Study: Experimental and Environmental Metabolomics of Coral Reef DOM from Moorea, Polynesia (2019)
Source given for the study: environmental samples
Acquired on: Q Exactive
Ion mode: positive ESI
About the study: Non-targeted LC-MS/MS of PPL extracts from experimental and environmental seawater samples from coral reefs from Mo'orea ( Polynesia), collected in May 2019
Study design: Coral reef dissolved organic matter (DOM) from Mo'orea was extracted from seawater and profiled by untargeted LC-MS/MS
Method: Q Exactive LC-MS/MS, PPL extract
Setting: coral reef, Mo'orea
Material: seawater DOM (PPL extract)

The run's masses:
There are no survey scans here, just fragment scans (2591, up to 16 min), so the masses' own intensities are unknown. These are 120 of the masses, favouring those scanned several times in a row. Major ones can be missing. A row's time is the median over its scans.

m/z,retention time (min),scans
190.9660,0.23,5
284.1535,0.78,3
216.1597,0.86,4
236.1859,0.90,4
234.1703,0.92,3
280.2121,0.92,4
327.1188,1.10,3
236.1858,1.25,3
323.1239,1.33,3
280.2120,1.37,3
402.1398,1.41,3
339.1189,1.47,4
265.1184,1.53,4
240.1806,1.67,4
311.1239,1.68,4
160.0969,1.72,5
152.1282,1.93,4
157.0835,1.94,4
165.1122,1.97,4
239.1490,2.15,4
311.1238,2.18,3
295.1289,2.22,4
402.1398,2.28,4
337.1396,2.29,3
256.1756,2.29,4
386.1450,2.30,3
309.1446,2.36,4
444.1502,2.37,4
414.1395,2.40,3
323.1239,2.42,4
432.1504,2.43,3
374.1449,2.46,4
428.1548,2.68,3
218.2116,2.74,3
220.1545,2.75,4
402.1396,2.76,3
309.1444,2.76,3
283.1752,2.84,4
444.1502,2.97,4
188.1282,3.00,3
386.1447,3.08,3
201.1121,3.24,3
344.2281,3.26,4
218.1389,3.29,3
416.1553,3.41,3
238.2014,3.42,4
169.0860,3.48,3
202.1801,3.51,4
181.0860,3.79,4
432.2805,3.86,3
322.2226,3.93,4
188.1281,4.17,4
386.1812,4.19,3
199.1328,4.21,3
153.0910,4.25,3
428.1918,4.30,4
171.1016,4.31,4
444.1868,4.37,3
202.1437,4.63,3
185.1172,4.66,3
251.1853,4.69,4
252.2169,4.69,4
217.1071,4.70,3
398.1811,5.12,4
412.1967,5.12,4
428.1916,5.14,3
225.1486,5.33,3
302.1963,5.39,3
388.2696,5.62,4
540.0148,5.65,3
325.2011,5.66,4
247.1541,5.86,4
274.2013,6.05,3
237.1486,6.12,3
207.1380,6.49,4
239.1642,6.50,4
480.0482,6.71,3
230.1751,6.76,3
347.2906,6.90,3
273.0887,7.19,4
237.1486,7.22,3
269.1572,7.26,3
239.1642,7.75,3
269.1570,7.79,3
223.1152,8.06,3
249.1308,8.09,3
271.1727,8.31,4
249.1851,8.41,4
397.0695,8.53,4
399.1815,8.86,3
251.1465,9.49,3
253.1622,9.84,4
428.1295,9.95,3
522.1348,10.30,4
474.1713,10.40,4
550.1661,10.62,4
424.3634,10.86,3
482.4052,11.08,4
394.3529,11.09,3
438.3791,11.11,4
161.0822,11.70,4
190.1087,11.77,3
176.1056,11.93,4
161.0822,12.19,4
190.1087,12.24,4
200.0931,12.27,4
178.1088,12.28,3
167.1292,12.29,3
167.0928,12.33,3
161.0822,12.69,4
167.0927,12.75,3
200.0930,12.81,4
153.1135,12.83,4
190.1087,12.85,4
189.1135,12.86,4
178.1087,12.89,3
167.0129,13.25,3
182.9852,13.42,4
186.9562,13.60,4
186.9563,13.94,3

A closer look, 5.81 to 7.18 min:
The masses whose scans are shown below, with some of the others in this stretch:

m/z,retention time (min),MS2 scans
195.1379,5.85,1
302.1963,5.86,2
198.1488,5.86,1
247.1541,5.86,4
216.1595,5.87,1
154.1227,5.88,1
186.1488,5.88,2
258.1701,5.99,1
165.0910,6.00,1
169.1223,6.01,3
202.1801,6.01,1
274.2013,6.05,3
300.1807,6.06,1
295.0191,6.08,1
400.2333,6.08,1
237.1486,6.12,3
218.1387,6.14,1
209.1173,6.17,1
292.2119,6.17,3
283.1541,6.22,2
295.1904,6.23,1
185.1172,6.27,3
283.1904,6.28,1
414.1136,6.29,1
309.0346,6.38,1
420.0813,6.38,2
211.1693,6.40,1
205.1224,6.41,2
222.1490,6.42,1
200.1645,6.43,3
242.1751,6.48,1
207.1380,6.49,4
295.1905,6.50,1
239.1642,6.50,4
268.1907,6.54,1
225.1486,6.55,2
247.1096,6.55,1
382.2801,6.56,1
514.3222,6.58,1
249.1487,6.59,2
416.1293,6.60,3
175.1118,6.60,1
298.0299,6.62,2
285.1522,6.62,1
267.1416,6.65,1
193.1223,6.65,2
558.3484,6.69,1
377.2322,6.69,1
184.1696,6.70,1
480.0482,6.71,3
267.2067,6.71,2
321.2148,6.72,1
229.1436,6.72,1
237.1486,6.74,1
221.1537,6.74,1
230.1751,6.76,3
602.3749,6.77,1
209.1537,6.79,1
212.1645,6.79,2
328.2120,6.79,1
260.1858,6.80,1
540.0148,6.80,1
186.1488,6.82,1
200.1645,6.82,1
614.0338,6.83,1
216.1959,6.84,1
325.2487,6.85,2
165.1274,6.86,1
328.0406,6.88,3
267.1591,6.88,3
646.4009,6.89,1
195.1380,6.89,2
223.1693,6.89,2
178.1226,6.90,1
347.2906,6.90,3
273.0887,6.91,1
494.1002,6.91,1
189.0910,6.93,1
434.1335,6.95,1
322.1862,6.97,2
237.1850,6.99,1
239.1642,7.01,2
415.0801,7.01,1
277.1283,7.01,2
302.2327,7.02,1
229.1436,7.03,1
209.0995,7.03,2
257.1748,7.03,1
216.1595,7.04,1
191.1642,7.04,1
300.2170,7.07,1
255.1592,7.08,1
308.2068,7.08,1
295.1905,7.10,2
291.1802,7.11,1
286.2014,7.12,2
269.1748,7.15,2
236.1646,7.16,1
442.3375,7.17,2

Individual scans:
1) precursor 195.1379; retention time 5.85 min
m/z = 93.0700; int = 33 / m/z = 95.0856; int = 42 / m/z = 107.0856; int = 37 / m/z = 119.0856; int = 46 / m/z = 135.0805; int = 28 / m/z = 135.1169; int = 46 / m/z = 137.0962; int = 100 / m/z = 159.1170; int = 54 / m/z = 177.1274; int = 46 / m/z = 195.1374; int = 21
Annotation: Ion formula C12H19O2+; adduct and structure open.

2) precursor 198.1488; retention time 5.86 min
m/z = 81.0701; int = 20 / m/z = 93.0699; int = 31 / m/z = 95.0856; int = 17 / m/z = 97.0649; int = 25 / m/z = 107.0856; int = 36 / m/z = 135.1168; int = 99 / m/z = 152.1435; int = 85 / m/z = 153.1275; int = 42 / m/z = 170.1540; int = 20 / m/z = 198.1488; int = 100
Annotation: Ion formula C11H20NO2+; adduct and structure open.

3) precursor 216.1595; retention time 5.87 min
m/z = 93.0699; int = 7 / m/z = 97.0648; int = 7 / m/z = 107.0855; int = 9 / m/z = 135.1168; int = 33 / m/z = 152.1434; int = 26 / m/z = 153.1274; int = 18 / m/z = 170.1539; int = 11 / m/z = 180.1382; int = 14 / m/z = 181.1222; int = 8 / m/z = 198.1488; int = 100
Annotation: Likely formula C11H21NO3 ([M+H]+, ion C11H22NO3+).
Structure candidates for C11H21NO3 [M+H]+, most likely first:
11-amino-11-oxoundecanoic acid, NC(=O)CCCCCCCCCC(=O)O (in silico) (0.19)
11-amino-2-oxoundecanoic acid, NCCCCCCCCCC(=O)C(=O)O (0.03)
something else (0.78)

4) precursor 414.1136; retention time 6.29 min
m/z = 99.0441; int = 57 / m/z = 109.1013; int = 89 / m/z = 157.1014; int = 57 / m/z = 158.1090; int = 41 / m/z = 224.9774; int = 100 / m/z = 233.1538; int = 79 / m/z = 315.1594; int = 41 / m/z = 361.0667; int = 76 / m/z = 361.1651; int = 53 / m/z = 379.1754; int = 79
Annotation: Candidate ion formulas, none certain: C12H26NNaO11P+, score 0.17. Fragments with one fitting formula: 157.1014 C12H13+, 109.1013 C8H13+, 99.0441 C5H7O2+.

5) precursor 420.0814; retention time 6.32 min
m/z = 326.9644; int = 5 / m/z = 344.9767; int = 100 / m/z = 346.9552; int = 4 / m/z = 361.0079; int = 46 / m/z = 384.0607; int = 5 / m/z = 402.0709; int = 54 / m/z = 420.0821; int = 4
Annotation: Mass differences fit H2O to 402.0709, C3H9N to 361.0079.

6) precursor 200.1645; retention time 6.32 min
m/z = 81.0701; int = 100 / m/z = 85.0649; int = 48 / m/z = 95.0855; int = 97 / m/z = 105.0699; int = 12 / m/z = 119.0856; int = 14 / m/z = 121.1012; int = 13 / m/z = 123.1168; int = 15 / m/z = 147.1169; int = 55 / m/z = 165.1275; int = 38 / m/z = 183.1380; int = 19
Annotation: Ion formula C11H22NO2+; adduct and structure open.

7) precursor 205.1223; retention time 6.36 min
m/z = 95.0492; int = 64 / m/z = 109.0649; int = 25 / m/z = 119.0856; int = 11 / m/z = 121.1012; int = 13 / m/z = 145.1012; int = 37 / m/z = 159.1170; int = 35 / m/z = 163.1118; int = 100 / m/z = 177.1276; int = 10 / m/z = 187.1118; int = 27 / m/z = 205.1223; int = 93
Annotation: Ion formula C13H17O2+; adduct and structure open.

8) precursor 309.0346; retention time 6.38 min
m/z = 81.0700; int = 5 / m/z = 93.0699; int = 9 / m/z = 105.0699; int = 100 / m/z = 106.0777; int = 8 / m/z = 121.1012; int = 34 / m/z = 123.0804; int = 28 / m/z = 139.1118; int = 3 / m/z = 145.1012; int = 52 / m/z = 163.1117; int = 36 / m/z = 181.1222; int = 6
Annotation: Fragments with one fitting formula: 105.0699 C8H9+, 93.0699 C7H9+, 81.0700 C6H9+.

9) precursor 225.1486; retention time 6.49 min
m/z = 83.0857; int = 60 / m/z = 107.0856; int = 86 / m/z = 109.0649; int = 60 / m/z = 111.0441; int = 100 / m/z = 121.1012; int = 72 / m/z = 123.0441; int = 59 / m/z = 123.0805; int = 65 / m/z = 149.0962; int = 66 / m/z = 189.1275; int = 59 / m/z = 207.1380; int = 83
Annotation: Ion formula C13H21O3+; adduct and structure open.

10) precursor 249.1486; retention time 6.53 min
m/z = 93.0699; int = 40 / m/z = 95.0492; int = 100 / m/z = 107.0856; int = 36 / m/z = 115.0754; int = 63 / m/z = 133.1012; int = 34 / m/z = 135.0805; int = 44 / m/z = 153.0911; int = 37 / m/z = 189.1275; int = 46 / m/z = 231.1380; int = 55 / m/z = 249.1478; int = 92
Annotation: Ion formula C15H21O3+; adduct and structure open.

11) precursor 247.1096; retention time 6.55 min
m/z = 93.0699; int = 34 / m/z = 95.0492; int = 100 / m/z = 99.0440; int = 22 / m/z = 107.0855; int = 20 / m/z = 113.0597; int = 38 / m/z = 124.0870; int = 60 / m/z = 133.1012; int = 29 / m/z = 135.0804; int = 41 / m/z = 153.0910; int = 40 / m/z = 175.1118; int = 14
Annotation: Likely formula C13H14N2O3 ([M+H]+, ion C13H15N2O3+).

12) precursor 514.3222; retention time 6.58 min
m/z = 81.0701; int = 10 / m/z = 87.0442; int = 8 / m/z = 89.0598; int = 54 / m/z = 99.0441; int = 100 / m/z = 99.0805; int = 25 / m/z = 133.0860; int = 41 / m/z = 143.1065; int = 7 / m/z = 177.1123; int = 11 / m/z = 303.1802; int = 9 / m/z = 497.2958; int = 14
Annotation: Likely formula C23H44O11 ([M+NH4]+, ion C23H48NO11+).

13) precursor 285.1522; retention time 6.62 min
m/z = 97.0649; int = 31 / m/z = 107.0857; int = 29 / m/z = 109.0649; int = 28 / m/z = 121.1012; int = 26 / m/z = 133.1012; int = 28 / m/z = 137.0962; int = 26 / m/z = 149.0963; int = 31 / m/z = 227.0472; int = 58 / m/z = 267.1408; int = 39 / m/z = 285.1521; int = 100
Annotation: Likely formula C15H24O3S ([M+H]+, ion C15H25O3S+). A better scan would help confirm this.

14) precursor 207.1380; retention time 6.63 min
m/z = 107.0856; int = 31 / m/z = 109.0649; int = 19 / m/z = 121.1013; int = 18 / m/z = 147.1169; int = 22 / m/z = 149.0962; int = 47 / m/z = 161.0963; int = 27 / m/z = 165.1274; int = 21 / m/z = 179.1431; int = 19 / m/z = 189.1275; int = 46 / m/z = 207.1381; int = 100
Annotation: Ion formula C13H19O2+; adduct and structure open.

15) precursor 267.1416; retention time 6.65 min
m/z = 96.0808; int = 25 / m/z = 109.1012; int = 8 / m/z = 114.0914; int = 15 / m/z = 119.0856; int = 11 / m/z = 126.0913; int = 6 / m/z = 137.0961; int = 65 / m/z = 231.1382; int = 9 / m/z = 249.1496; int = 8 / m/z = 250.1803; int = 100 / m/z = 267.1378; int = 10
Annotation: Ion formula C15H23O2S+; adduct and structure open. This ion alone may not settle the call. Much of the strong signal is not assigned to this ion.

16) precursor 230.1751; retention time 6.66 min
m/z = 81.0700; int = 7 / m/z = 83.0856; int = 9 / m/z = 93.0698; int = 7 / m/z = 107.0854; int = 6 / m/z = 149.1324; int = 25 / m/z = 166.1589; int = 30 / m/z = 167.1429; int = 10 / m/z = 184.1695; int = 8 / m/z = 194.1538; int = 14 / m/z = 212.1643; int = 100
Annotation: Likely formula C12H23NO3 ([M+H]+, ion C12H24NO3+).
Structure candidates for C12H23NO3 [M+H]+, most likely first:
12-amino-12-oxododecanoic acid, NC(=O)CCCCCCCCCCC(=O)O (in silico) (0.21)
something else (0.79)

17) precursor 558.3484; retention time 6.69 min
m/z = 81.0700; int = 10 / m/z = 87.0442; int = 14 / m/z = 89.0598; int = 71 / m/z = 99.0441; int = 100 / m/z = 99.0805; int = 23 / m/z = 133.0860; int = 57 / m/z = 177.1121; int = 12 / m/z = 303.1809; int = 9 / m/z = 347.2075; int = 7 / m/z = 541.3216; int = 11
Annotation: Likely formula C25H48O12 ([M+NH4]+, ion C25H52NO12+).

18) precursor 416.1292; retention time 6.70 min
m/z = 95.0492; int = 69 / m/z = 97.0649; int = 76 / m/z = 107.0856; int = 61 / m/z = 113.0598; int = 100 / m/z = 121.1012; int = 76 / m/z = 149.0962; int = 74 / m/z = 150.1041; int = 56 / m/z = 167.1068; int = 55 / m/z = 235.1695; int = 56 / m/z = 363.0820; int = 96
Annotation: Candidate ion formulas, none certain: C12H28NNaO11P+, score 0.11. Fragments with one fitting formula: 149.0962 C10H13O+, 113.0598 C6H9O2+, 107.0856 C8H11+, 97.0649 C6H9O+, 95.0492 C6H7O+.

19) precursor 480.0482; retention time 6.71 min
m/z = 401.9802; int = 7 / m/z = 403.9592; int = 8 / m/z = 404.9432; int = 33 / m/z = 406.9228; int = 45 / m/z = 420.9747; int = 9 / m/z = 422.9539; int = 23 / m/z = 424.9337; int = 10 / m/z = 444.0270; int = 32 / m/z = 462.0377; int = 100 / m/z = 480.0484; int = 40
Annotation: Mass differences fit H2O to 462.0377, 2 H2O to 444.0270.

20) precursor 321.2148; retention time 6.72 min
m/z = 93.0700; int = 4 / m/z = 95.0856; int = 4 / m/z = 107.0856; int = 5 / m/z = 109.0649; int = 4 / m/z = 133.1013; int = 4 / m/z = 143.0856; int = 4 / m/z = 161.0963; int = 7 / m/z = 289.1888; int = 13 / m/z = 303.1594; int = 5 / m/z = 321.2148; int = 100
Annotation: Tentative composition C16H30N2NaO3+. This ion alone may not settle the call.

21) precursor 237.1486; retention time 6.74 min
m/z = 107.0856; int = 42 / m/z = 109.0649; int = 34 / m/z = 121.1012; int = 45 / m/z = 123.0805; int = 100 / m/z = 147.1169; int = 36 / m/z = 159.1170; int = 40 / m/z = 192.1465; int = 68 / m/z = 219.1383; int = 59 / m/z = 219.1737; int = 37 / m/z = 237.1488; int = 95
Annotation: Ion formula C14H21O3+; adduct and structure open.

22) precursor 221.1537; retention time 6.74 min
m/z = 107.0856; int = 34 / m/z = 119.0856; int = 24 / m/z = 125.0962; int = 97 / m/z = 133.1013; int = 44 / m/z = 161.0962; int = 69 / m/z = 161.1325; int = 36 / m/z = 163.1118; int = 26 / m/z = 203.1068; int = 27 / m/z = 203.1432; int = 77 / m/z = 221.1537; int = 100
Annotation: Ion formula C14H21O2+; adduct and structure open.

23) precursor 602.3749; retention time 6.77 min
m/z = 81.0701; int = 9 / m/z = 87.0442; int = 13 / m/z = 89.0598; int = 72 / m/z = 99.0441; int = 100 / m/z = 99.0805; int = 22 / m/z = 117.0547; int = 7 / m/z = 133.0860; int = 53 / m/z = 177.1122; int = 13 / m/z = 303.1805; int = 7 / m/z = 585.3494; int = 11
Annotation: Likely formula C27H52O13 ([M+NH4]+, ion C27H56NO13+).

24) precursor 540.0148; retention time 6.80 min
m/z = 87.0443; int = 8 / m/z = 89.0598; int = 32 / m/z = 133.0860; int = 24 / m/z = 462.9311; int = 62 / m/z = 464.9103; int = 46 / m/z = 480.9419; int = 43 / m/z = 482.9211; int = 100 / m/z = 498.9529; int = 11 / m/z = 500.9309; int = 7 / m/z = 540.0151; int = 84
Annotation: Mass differences fit C3H9N to 480.9419. Fragments with one fitting formula: 133.0860 C6H13O3+, 89.0598 C4H9O2+, 87.0443 C4H7O2+. Commonly read as 133.0860 (polyethylene glycol unit), 89.0598 (polyethylene glycol unit), though other structures fit.

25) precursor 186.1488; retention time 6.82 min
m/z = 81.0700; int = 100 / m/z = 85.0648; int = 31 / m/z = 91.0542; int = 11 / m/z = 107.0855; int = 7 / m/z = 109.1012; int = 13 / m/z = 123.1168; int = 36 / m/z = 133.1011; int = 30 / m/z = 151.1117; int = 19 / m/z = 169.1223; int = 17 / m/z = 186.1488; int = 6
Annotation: Ion formula C10H20NO2+; adduct and structure open.

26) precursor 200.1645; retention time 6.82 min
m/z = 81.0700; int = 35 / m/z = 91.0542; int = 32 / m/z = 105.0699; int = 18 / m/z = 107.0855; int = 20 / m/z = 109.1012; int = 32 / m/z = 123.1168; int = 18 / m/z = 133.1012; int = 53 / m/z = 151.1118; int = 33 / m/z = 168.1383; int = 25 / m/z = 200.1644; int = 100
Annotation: Ion formula C11H22NO2+; adduct and structure open.

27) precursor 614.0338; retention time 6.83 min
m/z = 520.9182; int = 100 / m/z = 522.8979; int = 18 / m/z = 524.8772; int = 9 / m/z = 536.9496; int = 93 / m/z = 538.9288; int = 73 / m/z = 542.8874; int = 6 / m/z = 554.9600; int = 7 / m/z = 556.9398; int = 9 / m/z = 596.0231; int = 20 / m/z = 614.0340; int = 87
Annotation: Reads as inorganic or metal-containing ion.

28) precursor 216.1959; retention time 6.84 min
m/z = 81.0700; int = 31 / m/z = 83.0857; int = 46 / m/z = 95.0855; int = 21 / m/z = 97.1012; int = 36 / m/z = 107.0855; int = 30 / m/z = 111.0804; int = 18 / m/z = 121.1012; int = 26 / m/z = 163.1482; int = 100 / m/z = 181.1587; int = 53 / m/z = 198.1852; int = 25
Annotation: Ion formula C12H26NO2+; adduct and structure open.

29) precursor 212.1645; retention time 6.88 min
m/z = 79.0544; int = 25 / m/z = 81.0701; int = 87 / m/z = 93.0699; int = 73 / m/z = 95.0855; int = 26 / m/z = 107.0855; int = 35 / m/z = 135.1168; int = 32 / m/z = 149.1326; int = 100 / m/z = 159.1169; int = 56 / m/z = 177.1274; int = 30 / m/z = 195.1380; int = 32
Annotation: This mass peaks at the same time as that of scan 16, and together they fit one molecule, C12H23NO3, as [M+H]+ there and [M+H-H2O]+ here. That would make the ion C12H22NO2+.

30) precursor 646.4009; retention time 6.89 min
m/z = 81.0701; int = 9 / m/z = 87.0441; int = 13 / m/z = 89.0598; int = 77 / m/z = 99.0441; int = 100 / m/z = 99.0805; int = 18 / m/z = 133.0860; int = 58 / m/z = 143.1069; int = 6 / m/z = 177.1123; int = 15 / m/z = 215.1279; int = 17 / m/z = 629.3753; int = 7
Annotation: Likely formula C29H56O14 ([M+NH4]+, ion C29H60NO14+). Likely class: Carboxylic acids and derivatives.
Structure candidates for C29H56O14 [M+NH4]+, most likely first:
C#CCOCCOCCOCCOCCOCCOCCOCCOCCOCCOCCOCCOCCOCCO (0.21)
something else (0.79)

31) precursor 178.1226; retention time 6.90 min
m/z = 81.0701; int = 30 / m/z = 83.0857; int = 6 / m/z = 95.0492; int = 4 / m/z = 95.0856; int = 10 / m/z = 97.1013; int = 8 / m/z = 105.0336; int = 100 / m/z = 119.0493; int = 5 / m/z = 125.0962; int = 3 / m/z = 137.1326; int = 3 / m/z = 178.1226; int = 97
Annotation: Ion formula C11H16NO+; adduct and structure open.

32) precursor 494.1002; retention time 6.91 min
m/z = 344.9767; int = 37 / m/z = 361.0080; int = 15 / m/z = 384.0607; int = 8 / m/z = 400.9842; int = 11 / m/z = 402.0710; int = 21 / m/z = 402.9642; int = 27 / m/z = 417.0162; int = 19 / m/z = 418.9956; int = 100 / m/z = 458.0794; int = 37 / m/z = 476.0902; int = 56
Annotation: Mass differences fit H2O to 476.0902, 2 H2O to 458.0794.

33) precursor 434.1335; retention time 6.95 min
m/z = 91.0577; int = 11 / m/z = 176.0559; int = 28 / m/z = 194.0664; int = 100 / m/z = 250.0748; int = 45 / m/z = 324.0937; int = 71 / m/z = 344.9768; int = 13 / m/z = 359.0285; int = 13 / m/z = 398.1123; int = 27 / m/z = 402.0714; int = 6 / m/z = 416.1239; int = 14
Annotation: Mass differences fit H2O to 416.1239, 2 H2O to 398.1123.

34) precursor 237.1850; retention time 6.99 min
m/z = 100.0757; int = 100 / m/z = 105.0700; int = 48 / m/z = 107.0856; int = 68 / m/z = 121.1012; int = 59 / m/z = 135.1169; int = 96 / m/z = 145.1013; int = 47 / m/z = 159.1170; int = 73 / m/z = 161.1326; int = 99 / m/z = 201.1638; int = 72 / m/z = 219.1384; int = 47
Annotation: Likely formula C15H24O2 ([M+H]+, ion C15H25O2+).

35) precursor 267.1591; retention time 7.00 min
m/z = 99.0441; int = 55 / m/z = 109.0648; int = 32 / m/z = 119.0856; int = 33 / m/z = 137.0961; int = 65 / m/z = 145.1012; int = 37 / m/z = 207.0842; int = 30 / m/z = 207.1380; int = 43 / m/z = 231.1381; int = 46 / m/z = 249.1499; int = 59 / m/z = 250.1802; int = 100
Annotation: Ion formula C15H23O4+; adduct and structure open. A better scan would help confirm this.

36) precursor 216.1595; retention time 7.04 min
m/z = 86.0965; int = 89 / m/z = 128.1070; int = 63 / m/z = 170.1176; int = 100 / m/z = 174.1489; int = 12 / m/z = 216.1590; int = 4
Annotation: [M+H]+ of C11H21NO3: Ethyl 3-(N-butylacetamido)propionate, CCCCN(CCC(=O)OCC)C(C)=O. Likely class: Carboxylic acids and derivatives.
Structure candidates for C11H21NO3 [M+H]+, most likely first:
Ethyl 3-(N-butylacetamido)propionate, CCCCN(CCC(=O)OCC)C(C)=O (0.96)
something else (0.04)

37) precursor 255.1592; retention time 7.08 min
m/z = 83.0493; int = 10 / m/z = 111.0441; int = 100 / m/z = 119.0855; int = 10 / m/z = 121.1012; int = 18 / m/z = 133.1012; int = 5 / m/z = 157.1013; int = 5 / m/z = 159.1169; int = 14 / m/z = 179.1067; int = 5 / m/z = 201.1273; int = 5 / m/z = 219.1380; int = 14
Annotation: Likely formula C14H22O4 ([M+H]+, ion C14H23O4+).

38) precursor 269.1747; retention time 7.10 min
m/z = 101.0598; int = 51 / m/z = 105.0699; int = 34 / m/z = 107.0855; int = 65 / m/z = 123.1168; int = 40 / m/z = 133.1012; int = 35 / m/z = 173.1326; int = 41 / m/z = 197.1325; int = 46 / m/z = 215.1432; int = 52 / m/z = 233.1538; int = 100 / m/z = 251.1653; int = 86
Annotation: Ion formula C15H25O4+; adduct and structure open.

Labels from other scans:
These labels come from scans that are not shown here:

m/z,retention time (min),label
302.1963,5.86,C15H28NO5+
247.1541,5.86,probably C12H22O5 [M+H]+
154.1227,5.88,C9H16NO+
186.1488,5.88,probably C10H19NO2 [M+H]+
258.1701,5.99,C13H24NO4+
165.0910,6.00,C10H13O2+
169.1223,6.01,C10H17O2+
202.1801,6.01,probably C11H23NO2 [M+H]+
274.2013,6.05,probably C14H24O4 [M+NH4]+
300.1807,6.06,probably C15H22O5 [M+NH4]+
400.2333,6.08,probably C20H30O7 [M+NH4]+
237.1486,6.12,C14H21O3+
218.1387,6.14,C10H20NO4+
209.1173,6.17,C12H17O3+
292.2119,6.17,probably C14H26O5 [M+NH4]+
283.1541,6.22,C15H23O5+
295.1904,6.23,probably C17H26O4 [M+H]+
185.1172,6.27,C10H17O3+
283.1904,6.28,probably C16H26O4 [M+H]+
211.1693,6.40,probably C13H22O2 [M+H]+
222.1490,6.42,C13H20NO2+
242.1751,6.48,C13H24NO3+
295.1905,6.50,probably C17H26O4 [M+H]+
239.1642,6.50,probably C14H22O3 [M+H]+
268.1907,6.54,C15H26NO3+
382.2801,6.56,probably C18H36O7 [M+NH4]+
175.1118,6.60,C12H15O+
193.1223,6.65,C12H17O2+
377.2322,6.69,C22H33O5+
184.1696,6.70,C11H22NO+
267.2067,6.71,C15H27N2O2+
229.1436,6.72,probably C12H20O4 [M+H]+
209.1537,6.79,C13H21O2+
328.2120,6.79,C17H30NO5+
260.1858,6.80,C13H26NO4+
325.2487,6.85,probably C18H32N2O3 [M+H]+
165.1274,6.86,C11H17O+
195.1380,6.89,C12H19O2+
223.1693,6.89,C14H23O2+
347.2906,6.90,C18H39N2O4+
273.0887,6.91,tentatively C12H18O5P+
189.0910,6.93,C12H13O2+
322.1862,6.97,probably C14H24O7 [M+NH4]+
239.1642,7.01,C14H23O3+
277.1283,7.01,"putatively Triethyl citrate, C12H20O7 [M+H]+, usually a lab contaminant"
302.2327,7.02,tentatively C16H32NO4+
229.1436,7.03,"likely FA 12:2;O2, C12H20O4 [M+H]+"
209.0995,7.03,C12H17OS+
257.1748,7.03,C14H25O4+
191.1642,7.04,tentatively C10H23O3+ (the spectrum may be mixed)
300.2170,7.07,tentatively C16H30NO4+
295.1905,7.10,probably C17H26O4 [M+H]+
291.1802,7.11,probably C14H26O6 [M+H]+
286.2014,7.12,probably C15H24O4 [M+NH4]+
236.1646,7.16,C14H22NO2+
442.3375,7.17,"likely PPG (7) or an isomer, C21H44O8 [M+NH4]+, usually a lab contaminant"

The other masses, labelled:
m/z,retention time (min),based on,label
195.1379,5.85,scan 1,C12H19O2+
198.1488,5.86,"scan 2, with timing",probably [M+H-H2O]+ of the molecule that gives 216.1595 (C11H21NO3)
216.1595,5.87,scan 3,probably C11H21NO3 [M+H]+
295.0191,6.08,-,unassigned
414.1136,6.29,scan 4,unassigned
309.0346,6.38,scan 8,unassigned
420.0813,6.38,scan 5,unassigned
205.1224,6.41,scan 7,C13H17O2+
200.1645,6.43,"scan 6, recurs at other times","C11H22NO2+ (perhaps background, or a peak's tail)"
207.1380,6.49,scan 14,C13H19O2+
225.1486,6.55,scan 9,C13H21O3+
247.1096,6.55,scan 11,probably C13H14N2O3 [M+H]+
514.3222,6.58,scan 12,probably C23H44O11 [M+NH4]+
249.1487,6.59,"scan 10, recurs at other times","C15H21O3+ (perhaps background, or a peak's tail)"
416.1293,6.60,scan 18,unassigned
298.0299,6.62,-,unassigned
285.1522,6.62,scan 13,probably C15H24O3S [M+H]+
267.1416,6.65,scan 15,probably C15H23O2S+ (the spectrum may be mixed)
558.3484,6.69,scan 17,probably C25H48O12 [M+NH4]+
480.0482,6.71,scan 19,unassigned
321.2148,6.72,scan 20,tentatively C16H30N2NaO3+
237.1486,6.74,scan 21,C14H21O3+
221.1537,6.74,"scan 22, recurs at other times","C14H21O2+ (perhaps background, or a peak's tail)"
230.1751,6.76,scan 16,probably C12H23NO3 [M+H]+
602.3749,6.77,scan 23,probably C27H52O13 [M+NH4]+
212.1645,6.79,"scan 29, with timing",probably [M+H-H2O]+ of the molecule that gives 230.1751 (C12H23NO3)
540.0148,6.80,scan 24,unassigned
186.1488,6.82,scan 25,C10H20NO2+
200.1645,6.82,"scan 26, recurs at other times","C11H22NO2+ (perhaps background, or a peak's tail)"
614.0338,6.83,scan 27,probably an inorganic or metal-containing ion
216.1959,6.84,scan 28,C12H26NO2+
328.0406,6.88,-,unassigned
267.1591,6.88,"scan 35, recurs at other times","probably C15H23O4+ (perhaps background, or a peak's tail)"
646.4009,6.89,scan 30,probably C29H56O14 [M+NH4]+
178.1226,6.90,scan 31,C11H16NO+
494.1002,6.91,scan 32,unassigned
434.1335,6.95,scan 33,unassigned
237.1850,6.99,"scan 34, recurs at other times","probably C15H24O2 [M+H]+ (perhaps background, or a peak's tail)"
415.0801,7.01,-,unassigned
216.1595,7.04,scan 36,"Ethyl 3-(N-butylacetamido)propionate, C11H21NO3 [M+H]+"
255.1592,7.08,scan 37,probably C14H22O4 [M+H]+
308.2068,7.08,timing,probably [M+NH4]+ of the molecule that gives 291.1802 (C14H26O6)
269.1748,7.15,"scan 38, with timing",probably [M+H]+ of the molecule that gives 286.2014 (C15H24O4)

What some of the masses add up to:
- At 5.87 min, 2 masses probably come from one molecule, C11H21NO3: 216.1595 [M+H]+ and 198.1488 [M+H-H2O]+.
- At 6.76 min, 2 masses probably come from one molecule, C12H23NO3: 230.1751 [M+H]+ and 212.1645 [M+H-H2O]+.
- At 7.11 min, 2 masses probably come from one molecule, C14H26O6: 291.1802 [M+H]+ and 308.2068 [M+NH4]+.
- At 7.12 min, 2 masses probably come from one molecule, C15H24O4: 286.2014 [M+NH4]+ and 269.1748 [M+H]+.